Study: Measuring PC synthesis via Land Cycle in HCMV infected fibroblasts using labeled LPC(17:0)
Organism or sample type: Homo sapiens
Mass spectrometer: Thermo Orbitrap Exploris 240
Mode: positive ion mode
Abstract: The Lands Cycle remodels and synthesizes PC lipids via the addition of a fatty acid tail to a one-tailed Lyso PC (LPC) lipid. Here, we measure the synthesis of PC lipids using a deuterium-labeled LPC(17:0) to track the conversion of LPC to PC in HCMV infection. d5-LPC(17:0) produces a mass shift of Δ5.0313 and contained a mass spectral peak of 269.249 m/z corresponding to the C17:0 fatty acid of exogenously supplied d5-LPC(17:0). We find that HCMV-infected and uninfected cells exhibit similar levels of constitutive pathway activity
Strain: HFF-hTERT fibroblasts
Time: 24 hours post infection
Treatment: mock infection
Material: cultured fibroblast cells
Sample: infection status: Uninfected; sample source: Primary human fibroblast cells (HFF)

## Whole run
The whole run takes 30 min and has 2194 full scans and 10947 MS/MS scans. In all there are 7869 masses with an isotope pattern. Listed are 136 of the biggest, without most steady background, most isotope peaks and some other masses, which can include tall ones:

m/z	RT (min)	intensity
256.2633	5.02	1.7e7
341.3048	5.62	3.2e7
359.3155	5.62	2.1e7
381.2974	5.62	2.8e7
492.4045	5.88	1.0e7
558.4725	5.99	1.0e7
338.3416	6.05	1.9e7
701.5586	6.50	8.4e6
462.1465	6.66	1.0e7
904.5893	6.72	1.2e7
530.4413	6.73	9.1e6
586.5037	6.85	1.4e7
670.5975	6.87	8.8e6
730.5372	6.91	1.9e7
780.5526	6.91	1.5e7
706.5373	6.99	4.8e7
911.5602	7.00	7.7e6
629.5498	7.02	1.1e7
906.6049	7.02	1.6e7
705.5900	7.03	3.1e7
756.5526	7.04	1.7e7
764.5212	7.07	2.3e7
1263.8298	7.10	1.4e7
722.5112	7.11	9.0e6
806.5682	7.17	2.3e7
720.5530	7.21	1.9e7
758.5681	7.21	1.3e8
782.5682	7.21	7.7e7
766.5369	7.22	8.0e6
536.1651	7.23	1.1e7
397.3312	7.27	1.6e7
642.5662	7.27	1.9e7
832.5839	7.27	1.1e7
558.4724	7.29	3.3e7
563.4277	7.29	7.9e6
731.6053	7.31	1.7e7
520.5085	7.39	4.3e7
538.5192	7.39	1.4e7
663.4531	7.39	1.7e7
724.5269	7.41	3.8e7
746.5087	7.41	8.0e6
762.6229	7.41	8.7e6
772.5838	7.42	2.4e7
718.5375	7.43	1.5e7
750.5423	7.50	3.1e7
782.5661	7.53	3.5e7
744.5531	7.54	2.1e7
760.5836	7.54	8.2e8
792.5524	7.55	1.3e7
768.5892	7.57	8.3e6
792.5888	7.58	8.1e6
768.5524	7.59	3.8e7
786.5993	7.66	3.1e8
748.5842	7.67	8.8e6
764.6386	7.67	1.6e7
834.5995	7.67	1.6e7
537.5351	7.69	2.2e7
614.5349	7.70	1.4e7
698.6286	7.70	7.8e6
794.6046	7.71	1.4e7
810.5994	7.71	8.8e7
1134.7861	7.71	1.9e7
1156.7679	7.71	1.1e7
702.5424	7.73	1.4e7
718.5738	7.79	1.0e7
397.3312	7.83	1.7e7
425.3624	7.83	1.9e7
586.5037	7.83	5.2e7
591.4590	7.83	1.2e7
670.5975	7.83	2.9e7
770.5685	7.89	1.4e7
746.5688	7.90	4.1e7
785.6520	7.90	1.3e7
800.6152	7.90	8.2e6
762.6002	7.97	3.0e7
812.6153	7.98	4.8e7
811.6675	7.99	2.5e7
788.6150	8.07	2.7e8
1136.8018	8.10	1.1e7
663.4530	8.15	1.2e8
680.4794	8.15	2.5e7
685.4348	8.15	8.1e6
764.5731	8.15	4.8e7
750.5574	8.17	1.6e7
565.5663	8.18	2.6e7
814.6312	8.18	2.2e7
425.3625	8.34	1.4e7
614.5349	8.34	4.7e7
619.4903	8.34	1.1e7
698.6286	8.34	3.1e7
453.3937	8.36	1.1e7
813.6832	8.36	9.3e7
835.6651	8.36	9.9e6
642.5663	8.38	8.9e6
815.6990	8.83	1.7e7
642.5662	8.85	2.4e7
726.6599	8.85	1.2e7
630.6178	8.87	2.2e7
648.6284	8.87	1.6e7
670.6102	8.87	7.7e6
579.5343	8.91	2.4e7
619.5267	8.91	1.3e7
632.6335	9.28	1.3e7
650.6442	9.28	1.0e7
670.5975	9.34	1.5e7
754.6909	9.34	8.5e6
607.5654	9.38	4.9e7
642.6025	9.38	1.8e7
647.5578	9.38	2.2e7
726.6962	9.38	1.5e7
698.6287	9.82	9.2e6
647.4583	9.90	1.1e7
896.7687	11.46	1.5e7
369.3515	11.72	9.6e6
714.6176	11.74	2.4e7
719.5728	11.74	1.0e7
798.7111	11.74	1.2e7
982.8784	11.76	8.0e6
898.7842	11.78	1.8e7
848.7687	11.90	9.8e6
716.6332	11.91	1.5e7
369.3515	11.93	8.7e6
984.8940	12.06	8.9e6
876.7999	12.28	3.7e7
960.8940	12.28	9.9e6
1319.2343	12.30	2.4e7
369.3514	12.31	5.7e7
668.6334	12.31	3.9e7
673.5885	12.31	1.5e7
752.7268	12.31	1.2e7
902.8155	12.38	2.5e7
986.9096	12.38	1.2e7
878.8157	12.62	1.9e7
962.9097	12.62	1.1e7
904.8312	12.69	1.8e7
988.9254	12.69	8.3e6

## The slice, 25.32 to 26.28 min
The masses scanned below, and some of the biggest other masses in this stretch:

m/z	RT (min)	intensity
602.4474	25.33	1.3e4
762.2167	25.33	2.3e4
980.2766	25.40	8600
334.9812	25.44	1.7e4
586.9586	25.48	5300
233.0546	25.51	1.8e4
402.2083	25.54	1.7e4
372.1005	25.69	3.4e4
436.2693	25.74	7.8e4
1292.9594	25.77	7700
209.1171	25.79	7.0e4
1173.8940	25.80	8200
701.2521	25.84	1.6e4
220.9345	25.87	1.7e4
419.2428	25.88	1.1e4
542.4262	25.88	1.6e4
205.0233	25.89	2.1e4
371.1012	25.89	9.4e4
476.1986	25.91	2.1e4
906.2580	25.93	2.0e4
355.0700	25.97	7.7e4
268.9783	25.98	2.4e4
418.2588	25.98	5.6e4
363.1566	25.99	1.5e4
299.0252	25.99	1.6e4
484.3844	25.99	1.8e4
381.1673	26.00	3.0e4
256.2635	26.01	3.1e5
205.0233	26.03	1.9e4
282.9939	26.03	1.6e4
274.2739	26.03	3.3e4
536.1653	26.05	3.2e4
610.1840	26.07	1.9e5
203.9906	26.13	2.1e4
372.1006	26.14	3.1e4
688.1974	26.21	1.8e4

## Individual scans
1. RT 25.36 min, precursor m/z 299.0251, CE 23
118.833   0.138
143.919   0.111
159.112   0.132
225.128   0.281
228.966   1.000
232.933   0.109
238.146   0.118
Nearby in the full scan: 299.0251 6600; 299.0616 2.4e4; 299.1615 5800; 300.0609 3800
Likely inorganic or metal-containing ion. The spectrum may be mixed.

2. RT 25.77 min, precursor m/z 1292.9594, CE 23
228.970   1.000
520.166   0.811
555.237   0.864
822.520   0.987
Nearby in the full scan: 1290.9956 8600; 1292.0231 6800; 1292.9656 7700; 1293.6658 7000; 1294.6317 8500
Tentative composition C66H126N13O12+. This ion alone may not settle the call.

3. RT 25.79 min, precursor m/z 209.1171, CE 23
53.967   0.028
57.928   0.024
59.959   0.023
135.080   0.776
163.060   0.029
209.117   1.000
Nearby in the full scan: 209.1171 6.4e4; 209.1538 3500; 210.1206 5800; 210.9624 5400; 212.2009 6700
Ion formula C12H17O3+; adduct and structure open.
Assigned peaks: 209.117 C12H17O3+ (precursor); 135.080 C9H11O+ (loss of C3H6O2)

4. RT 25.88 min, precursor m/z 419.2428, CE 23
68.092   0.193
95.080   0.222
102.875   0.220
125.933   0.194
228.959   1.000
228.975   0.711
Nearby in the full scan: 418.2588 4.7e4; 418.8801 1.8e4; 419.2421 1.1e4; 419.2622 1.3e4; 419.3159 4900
Tentative composition C24H35O6+. This ion alone may not settle the call. Much of the strong signal is not assigned to this ion. The spectrum may be mixed.

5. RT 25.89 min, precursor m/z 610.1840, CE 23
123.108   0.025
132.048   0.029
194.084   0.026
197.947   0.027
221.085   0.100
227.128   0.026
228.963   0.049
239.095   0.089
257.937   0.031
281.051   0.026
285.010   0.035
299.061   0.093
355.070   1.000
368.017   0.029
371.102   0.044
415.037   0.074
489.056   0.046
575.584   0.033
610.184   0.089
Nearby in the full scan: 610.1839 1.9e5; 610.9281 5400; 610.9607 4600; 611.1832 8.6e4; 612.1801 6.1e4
Likely siloxane background ion.

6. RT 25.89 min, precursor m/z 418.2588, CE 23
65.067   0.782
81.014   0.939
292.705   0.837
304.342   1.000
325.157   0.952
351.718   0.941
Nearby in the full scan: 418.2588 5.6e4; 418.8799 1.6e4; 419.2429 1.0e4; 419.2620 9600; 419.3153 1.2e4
Tentative composition C24H36NO5+. This ion alone may not settle the call. Much of the strong signal is not assigned to this ion.

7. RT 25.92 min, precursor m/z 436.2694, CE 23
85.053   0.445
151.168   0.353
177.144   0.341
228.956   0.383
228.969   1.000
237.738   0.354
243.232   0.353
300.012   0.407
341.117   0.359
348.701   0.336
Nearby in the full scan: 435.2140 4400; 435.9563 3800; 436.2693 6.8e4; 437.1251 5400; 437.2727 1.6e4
Tentative composition C24H38NO6+. A better scan would help confirm this. Much of the strong signal is not assigned to this ion.

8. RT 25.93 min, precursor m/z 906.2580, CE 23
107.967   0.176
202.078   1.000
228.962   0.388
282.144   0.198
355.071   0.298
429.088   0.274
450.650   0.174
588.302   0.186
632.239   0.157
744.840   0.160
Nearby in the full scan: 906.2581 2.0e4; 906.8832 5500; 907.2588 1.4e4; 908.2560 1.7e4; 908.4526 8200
Likely siloxane background ion. A better scan would help confirm this.

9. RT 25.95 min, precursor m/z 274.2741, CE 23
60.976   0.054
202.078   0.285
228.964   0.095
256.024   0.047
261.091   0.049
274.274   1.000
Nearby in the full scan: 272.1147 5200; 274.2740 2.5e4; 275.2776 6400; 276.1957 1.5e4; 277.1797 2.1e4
Tentative composition C16H36NO2+.

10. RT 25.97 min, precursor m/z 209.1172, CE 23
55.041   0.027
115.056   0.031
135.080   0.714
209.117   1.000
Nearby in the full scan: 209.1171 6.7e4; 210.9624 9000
Ion formula C12H17O3+; adduct and structure open.
Assigned peaks: 209.117 C12H17O3+ (precursor); 135.080 C9H11O+ (loss of C3H6O2)

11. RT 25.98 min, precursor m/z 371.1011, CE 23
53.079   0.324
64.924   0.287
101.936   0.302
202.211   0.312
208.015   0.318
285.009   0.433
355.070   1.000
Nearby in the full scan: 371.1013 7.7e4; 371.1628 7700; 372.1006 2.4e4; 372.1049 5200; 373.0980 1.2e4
Likely siloxane background ion. A better scan would help confirm this.

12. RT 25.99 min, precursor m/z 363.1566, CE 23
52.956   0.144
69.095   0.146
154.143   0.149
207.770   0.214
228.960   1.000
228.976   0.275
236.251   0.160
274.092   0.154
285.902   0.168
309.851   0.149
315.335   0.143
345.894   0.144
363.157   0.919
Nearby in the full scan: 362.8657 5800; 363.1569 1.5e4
Tentative composition C21H24NaO4+. This ion alone may not settle the call. Much of the strong signal is not assigned to this ion.

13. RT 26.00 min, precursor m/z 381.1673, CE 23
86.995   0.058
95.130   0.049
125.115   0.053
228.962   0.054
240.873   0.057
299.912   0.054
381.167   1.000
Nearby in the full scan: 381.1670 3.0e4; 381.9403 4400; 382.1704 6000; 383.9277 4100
Tentative composition C21H26NaO5+.

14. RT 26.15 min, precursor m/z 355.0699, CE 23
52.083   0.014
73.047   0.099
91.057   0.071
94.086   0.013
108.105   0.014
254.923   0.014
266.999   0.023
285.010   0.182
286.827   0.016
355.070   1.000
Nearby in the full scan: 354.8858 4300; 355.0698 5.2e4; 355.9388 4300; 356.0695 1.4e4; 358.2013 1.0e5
Likely siloxane background ion.

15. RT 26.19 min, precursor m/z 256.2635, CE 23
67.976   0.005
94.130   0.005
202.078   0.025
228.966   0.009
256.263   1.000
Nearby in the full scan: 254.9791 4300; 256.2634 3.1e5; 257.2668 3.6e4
Tentative composition C16H34NO+. This ion alone may not settle the call.

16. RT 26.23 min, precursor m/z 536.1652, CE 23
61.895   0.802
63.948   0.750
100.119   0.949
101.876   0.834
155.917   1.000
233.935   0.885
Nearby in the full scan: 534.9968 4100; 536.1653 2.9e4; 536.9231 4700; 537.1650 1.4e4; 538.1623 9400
Likely siloxane background ion. A better scan would help confirm this.

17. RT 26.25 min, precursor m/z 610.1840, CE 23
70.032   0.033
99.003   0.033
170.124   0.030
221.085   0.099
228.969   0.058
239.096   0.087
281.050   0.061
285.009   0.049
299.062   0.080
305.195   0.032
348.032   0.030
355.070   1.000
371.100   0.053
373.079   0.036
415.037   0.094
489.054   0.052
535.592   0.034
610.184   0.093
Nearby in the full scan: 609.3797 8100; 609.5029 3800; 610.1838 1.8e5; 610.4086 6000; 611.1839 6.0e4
Likely siloxane background ion.

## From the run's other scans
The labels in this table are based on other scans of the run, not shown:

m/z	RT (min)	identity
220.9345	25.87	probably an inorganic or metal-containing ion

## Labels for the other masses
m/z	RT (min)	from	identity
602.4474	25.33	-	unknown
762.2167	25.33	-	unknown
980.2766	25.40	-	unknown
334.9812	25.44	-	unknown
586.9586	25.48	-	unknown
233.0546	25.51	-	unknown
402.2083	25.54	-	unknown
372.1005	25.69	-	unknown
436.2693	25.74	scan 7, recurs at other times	tentatively C24H38NO6+ (the spectrum may be mixed) (perhaps background, or a peak's tail)
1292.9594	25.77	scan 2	tentatively C66H126N13O12+
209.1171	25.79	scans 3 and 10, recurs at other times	C12H17O3+ (perhaps background, or a peak's tail)
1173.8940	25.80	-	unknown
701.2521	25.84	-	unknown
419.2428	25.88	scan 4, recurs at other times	tentatively C24H35O6+ (the spectrum may be mixed) (perhaps background, or a peak's tail)
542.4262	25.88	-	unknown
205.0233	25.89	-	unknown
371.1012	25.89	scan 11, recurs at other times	probably a siloxane background ion (perhaps background, or a peak's tail)
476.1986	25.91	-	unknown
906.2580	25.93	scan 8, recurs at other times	probably a siloxane background ion (perhaps background, or a peak's tail)
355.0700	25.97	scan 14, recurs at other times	probably a siloxane background ion (perhaps background, or a peak's tail)
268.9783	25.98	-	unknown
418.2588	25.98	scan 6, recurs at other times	tentatively C24H36NO5+ (the spectrum may be mixed) (perhaps background, or a peak's tail)
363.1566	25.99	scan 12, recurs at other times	tentatively C21H24NaO4+ (the spectrum may be mixed) (perhaps background, or a peak's tail)
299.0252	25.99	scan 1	probably an inorganic or metal-containing ion
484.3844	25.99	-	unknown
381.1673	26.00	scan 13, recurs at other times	tentatively C21H26NaO5+ (perhaps background, or a peak's tail)
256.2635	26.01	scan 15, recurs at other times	tentatively C16H34NO+ (perhaps background, or a peak's tail)
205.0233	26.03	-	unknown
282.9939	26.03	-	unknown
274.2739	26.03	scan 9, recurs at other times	tentatively C16H36NO2+ (perhaps background, or a peak's tail)
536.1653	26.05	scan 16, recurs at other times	probably a siloxane background ion (perhaps background, or a peak's tail)
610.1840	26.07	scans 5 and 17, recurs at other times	probably a siloxane background ion (perhaps background, or a peak's tail)
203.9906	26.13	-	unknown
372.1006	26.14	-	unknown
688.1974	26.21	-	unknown